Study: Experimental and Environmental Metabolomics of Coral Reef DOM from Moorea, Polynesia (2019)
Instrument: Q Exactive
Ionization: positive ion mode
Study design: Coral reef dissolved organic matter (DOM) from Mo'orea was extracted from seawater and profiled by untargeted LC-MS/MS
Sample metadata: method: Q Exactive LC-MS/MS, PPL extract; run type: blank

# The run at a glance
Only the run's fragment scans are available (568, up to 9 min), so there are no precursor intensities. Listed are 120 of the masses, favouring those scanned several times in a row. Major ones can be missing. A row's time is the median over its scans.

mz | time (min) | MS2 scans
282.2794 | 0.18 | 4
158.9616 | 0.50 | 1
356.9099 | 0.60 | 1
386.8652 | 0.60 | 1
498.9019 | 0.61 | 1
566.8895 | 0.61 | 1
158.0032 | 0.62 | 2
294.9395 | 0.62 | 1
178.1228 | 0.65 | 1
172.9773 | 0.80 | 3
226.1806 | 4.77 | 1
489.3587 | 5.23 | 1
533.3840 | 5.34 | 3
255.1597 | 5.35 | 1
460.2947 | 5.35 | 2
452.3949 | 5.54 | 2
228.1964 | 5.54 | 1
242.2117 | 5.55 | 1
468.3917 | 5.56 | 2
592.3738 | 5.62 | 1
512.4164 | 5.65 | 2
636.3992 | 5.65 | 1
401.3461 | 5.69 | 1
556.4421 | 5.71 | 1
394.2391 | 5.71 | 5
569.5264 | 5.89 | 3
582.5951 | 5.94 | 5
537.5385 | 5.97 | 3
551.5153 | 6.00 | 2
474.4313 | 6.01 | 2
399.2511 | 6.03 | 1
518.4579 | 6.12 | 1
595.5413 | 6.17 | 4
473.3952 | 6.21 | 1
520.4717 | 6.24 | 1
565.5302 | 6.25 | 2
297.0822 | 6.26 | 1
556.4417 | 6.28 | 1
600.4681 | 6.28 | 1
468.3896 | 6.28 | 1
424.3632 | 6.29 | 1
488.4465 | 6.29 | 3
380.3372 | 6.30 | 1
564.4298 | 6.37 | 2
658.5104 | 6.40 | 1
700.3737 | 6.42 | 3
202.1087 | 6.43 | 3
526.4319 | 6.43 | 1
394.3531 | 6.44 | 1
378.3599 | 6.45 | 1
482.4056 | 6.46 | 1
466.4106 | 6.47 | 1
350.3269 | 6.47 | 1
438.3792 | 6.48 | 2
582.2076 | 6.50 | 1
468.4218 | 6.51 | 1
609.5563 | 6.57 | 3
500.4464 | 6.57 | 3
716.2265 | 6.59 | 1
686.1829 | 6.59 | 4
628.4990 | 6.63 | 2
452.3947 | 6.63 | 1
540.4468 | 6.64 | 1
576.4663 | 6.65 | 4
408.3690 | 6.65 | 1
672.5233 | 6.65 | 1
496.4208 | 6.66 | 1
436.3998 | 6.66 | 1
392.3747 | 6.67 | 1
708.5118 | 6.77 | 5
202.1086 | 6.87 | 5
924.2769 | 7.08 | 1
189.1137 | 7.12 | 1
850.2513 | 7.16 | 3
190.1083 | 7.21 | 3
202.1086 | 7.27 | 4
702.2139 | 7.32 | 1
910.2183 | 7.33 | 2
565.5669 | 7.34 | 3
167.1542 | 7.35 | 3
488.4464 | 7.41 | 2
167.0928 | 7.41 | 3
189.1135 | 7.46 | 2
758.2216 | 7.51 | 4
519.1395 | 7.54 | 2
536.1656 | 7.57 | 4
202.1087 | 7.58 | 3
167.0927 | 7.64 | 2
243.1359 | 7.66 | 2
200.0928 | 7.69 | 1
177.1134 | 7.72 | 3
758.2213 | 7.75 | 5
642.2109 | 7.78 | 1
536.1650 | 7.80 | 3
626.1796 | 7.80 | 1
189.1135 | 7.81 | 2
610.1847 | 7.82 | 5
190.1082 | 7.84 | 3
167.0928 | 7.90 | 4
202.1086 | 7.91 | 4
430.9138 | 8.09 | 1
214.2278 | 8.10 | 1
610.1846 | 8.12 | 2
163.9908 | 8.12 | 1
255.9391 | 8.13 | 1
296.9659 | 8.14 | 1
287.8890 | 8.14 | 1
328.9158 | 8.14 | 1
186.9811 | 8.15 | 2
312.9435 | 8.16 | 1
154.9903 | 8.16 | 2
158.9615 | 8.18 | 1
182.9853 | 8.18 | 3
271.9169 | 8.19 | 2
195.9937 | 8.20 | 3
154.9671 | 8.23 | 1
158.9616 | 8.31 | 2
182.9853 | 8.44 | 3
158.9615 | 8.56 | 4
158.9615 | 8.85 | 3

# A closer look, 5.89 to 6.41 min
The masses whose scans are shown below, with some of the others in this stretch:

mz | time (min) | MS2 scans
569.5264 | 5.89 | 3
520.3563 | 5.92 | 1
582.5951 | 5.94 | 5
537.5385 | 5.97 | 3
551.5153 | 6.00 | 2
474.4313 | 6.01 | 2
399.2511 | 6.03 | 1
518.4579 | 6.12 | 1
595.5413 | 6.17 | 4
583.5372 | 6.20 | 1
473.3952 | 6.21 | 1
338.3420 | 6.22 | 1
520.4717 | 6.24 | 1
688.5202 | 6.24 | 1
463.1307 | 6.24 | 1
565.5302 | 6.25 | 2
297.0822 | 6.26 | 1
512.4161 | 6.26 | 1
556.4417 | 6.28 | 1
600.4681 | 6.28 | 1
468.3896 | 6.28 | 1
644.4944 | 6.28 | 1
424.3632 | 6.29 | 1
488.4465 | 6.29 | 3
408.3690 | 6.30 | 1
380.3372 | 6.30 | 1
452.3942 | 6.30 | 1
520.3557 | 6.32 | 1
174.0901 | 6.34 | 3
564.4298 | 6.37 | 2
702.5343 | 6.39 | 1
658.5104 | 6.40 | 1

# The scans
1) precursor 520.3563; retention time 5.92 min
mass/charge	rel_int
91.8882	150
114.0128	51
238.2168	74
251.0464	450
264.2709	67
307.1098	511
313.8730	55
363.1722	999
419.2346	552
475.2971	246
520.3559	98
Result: [M+NH4]+ of C30H47O4P; best candidate, uncertain: bis(2,4-ditert-butylphenyl) ethyl phosphate, CCOP(=O)(Oc1ccc(C(C)(C)C)cc1C(C)(C)C)Oc1ccc(C(C)(C)C)cc1C(C)(C)C. Confidence 0.63.
Peak formulas, by exact mass:
238.2168: C15H28NO+
251.0464: C12H12O4P+
307.1098: C16H20O4P+
363.1722: C20H28O4P+
419.2346: C24H36O4P+
475.2971: C28H44O4P+ loss of C2H7N
520.3559: C30H51NO4P+ (precursor)
Candidates for C30H47O4P [M+NH4]+, with the chance of each:
bis(2,4-ditert-butylphenyl) ethyl phosphate, CCOP(=O)(Oc1ccc(C(C)(C)C)cc1C(C)(C)C)Oc1ccc(C(C)(C)C)cc1C(C)(C)C, p=63%
not listed, p=37%

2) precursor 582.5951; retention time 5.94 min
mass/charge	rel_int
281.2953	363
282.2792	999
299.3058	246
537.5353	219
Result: [M+NH4]+ of C36H72N2O2; a weak lead is N-[2-(hexadecanoylamino)ethyl]octadecanamide, CCCCCCCCCCCCCCCCCC(=O)NCCNC(=O)CCCCCCCCCCCCCCC or something close to it. Confidence 0.65.
Peak formulas, by exact mass:
281.2953: C18H37N2+
282.2792: C18H36NO+
299.3058: C18H39N2O+
537.5353: C34H69N2O2+ loss of C2H7N

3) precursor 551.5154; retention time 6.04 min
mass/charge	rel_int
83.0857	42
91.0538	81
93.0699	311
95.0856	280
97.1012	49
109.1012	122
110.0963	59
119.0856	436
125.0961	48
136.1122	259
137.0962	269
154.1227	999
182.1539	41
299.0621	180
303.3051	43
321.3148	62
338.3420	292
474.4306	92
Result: Formula candidates: C34H67N2O3+ 0.73. The first would be C34H66N2O3 as [M+H]+. Under C34H67N2O3+: assigned product ions: 474.4306 C31H56NO2+, 338.3420 C22H44NO+, 321.3148 C22H41O+, 303.3051 C22H39+, 182.1539 C11H20NO+, 154.1227 C9H16NO+, 137.0962 C9H13O+, 136.1122 C9H14N+, 125.0961 C8H13O+, 119.0856 C9H11+, 110.0963 C7H12N+, 109.1012 C8H13+, 97.1012 C7H13+, 95.0856 C7H11+, 93.0699 C7H9+, 91.0538 C7H7+, 83.0857 C6H11+. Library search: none.

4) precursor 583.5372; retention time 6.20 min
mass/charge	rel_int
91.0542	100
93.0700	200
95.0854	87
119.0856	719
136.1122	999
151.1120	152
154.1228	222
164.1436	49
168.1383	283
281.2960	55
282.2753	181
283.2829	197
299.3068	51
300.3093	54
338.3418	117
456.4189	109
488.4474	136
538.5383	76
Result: Small ions: 154.1228 C9H16NO+, 151.1120 C10H15O+, 136.1122 C9H14N+, 119.0856 C9H11+, 95.0854 C7H11+, 93.0700 C7H9+, 91.0542 C7H7+. No confident formula. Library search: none.

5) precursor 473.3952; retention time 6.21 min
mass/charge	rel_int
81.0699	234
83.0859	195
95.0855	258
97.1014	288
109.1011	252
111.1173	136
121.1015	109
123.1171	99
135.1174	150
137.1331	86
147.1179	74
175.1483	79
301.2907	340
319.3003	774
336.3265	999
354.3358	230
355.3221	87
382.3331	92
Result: Small ions: 137.1331 C10H17+, 135.1174 C10H15+, 123.1171 C9H15+, 121.1015 C9H13+, 111.1173 C8H15+, 109.1011 C8H13+, 97.1014 C7H13+, 95.0855 C7H11+, 83.0859 C6H11+, 81.0699 C6H9+. Formula candidates: C26H53N2O5+ 0.17. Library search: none.

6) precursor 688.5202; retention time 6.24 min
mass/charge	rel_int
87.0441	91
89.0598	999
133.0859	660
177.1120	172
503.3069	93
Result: Likely formula C34H70O12 ([M+NH4]+, ion C34H74NO12+). Confidence 0.89. Likely class: Organooxygen compounds.
Peak formulas, by exact mass:
87.0441: C4H7O2+
89.0598: C4H9O2+
133.0859: C6H13O3+
177.1120: C8H17O4+
503.3069: C22H47O12+
Candidates for C34H70O12 [M+NH4]+, with the chance of each:
CCCCCCCCCCCCOCCOCCOCCOCCOCCOCCOCCOCCOCCOCCOCCO, p=36%
CCCCCCCCCCC(C)OCCOCCOCCOCCOCCOCCOCCOCCOCCOCCOCCO (in silico), p=4%
not listed, p=60%

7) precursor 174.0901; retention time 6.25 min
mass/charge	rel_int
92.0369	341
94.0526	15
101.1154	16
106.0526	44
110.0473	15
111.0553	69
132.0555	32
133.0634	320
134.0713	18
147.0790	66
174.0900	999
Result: Precursor loses HCN to 147.0790. Small ions: 134.0713 C7H8N3+, 132.0555 C7H6N3+. No confident formula. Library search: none.

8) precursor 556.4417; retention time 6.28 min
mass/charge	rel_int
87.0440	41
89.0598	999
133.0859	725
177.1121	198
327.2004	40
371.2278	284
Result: [M+NH4]+ of C28H58O9; probably Octaethylene glycol monododecyl ether, CCCCCCCCCCCCOCCOCCOCCOCCOCCOCCOCCOCCO or a near isomer. Confidence 0.75. Likely class: Organooxygen compounds.
Peak formulas, by exact mass:
87.0440: C4H7O2+
89.0598: C4H9O2+
133.0859: C6H13O3+
177.1121: C8H17O4+
327.2004: C14H31O8+
371.2278: C16H35O9+

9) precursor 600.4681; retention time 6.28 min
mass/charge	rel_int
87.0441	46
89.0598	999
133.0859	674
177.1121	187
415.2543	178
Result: [M+NH4]+ of C30H62O10; probably Polidocanol, CCCCCCCCCCCCOCCOCCOCCOCCOCCOCCOCCOCCOCCO or a near isomer. Confidence 0.86. Likely class: Organooxygen compounds.
Peak formulas, by exact mass:
87.0441: C4H7O2+
89.0598: C4H9O2+
133.0859: C6H13O3+
177.1121: C8H17O4+
415.2543: C18H39O10+

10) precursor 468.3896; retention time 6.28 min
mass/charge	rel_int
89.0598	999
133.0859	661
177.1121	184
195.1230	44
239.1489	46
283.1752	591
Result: Likely formula C24H50O7 ([M+NH4]+, ion C24H54NO7+). Confidence 0.84. Likely class: Organooxygen compounds.
Peak formulas, by exact mass:
195.1230: C8H19O5+
239.1489: C10H23O6+
283.1752: C12H27O7+
Candidates for C24H50O7 [M+NH4]+, with the chance of each:
Hexaethylene glycol monododecyl ether, CCCCCCCCCCCCOCCOCCOCCOCCOCCOCCO, p=38%
CCCCCCCCCCC(C)OCCOCCOCCOCCOCCOCCO (in silico), p=5%
not listed, p=57%

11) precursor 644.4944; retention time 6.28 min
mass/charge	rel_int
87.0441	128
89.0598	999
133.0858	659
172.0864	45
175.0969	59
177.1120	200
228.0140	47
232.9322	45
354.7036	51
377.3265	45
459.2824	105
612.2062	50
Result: Likely formula C32H66O11 ([M+NH4]+, ion C32H70NO11+). Confidence 0.88. Likely class: Organooxygen compounds.
Peak formulas, by exact mass:
87.0441: C4H7O2+
89.0598: C4H9O2+
133.0858: C6H13O3+
175.0969: C8H15O4+
177.1120: C8H17O4+
377.3265: C21H45O5+
459.2824: C20H43O11+
Candidates for C32H66O11 [M+NH4]+, with the chance of each:
CCCCCCCCCCCCOCCOCCOCCOCCOCCOCCOCCOCCOCCOCCO, p=37%
CC(C)CC(C)CC(CC(C)C)OCCOCCOCCOCCOCCOCCOCCOCCOCCOCCO, p=6%
CCCCCCCCCCC(C)OCCOCCOCCOCCOCCOCCOCCOCCOCCOCCO (in silico), p=4%
not listed, p=53%

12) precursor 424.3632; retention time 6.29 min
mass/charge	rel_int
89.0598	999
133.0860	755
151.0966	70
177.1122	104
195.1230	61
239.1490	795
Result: [M+NH4]+ of C22H46O6; probably Laureth-5, CCCCCCCCCCCCOCCOCCOCCOCCOCCO or a near isomer. Confidence 0.78. Likely class: Organooxygen compounds.
Peak formulas, by exact mass:
151.0966: C6H15O4+
195.1230: C8H19O5+
239.1490: C10H23O6+
Candidates for C22H46O6 [M+NH4]+, with the chance of each:
Laureth-5, CCCCCCCCCCCCOCCOCCOCCOCCOCCO, p=49%
CCCCCCCCCCC(C)OCCOCCOCCOCCOCCO, p=17%
CCCCCCCCCC(CC)OCCOCCOCCOCCOCCO, p=9%
CCCCCCCC(CCCC)OCCOCCOCCOCCOCCO, p=4%
not listed, p=21%

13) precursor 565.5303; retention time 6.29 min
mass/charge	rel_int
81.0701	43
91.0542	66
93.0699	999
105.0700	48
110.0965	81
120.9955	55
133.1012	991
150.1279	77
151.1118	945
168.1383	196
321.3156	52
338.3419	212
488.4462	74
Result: Formula candidates: C35H69N2O3+ 0.51. The first would be C35H68N2O3 as [M+H]+. Under C35H69N2O3+: fragments: 488.4462 C32H58NO2+, 338.3419 C22H44NO+, 321.3156 C22H41O+, 168.1383 C10H18NO+, 151.1118 C10H15O+, 150.1279 C10H16N+, 133.1012 C10H13+, 110.0965 C7H12N+, 105.0700 C8H9+, 93.0699 C7H9+, 91.0542 C7H7+, 81.0701 C6H9+. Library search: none.

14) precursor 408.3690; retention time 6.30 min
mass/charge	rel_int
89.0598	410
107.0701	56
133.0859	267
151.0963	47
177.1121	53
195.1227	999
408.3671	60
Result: Likely formula C22H46O5 ([M+NH4]+, ion C22H50NO5+). Confidence 0.84. Likely class: Organooxygen compounds.
Peak formulas, by exact mass:
107.0701: C4H11O3+
151.0963: C6H15O4+
195.1227: C8H19O5+
408.3671: C22H50NO5+ (precursor)
Candidates for C22H46O5 [M+NH4]+, with the chance of each:
2-[2-[2-(2-tetradecoxyethoxy)ethoxy]ethoxy]ethanol, CCCCCCCCCCCCCCOCCOCCOCCOCCO, p=30%
CCCCCCCCCCCCC(C)OCCOCCOCCOCCO (in silico), p=3%
not listed, p=67%

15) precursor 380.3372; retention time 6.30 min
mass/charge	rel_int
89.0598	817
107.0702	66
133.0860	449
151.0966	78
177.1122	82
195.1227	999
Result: [M+NH4]+ of C20H42O5; a weak lead is 3,6,9,12-Tetraoxatetracosan-1-ol, CCCCCCCCCCCCOCCOCCOCCOCCO or something close to it. Confidence 0.69. Likely class: Organooxygen compounds.
Peak formulas, by exact mass:
107.0702: C4H11O3+
151.0966: C6H15O4+
195.1227: C8H19O5+

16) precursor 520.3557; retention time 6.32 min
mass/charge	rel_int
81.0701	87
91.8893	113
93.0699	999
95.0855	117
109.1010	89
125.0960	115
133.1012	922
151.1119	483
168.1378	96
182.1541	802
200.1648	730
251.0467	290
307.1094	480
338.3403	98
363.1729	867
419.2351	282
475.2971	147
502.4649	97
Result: Best ion formula, uncertain: C30H51NO4P+. This scan alone may not settle the call. Confidence 0.86.
Peak formulas, by exact mass:
81.0701: C6H9+
93.0699: C7H9+
95.0855: C7H11+
109.1010: C8H13+
125.0960: C8H13O+
133.1012: C10H13+
151.1119: C10H15O+
168.1378: C10H18NO+
182.1541: C11H20NO+
251.0467: C12H12O4P+
307.1094: C16H20O4P+
338.3403: C22H44NO+
363.1729: C20H28O4P+
419.2351: C24H36O4P+
475.2971: C28H44O4P+ loss of C2H7N

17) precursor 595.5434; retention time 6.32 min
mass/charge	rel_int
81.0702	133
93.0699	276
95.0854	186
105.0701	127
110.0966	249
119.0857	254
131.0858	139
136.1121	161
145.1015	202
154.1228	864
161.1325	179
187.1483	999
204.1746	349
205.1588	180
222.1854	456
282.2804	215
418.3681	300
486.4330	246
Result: Small ions: 161.1325 C12H17+, 154.1228 C9H16NO+, 145.1015 C11H13+, 136.1121 C9H14N+, 131.0858 C10H11+, 119.0857 C9H11+, 110.0966 C7H12N+, 105.0701 C8H9+, 95.0854 C7H11+, 93.0699 C7H9+, 81.0702 C6H9+. Formula candidates: C36H71N2O4+ 0.20. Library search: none.

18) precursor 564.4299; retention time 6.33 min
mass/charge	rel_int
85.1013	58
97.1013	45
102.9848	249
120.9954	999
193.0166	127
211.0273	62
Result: Likely formula C30H58O6S ([M+NH4]+, ion C30H62NO6S+). Confidence 0.83.
Peak formulas, by exact mass:
85.1013: C6H13+
97.1013: C7H13+
102.9848: C3H3O2S+
120.9954: C3H5O3S+
193.0166: C6H9O5S+
211.0273: C6H11O6S+
Candidates for C30H58O6S [M+NH4]+, with the chance of each:
Propanoic acid, 3,3'-sulfonylbis-, didodecyl ester, CCCCCCCCCCCCOC(=O)CCS(=O)(=O)CCC(=O)OCCCCCCCCCCCC, p=46%
not listed, p=54%

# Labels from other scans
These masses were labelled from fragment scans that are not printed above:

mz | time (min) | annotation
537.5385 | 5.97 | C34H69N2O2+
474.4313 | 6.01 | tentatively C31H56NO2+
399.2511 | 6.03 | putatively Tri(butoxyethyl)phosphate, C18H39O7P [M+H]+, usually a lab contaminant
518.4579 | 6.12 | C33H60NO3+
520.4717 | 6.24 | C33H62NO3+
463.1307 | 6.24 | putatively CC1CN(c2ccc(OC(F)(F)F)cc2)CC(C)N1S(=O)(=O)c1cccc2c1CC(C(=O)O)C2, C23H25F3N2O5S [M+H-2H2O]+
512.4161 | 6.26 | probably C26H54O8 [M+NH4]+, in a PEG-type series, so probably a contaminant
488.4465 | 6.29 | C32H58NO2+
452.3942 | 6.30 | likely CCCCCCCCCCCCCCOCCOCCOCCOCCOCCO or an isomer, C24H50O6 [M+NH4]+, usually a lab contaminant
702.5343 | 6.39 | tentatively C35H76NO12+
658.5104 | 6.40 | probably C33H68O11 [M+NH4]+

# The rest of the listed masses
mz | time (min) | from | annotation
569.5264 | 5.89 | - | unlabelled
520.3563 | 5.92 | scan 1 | tentatively bis(2,4-ditert-butylphenyl) ethyl phosphate, C30H47O4P [M+NH4]+, usually a lab contaminant
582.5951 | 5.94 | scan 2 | tentatively N-[2-(hexadecanoylamino)ethyl]octadecanamide or an isomer, C36H72N2O2 [M+NH4]+, usually a lab contaminant
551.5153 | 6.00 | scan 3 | unlabelled
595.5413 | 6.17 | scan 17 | unlabelled
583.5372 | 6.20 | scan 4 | unlabelled
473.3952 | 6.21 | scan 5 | unlabelled
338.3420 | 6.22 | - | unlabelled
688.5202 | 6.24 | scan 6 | probably C34H70O12 [M+NH4]+, in a PEG-type series, so probably a contaminant
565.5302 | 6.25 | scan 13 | unlabelled
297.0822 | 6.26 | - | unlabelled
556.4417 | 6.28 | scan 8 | likely Octaethylene glycol monododecyl ether or an isomer, C28H58O9 [M+NH4]+, usually a lab contaminant
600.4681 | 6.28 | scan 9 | likely Polidocanol or an isomer, C30H62O10 [M+NH4]+, usually a lab contaminant
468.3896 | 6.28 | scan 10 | probably C24H50O7 [M+NH4]+, in a PEG-type series, so probably a contaminant
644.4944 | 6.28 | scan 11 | probably C32H66O11 [M+NH4]+, in a PEG-type series, so probably a contaminant
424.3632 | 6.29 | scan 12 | likely Laureth-5 or an isomer, C22H46O6 [M+NH4]+, usually a lab contaminant
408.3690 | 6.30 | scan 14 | probably C22H46O5 [M+NH4]+
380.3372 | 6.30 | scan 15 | tentatively 3,6,9,12-Tetraoxatetracosan-1-ol or an isomer, C20H42O5 [M+NH4]+, usually a lab contaminant
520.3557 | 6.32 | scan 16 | tentatively C30H51NO4P+
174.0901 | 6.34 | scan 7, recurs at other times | unlabelled (perhaps background, or a peak's tail)
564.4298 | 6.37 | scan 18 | probably C30H58O6S [M+NH4]+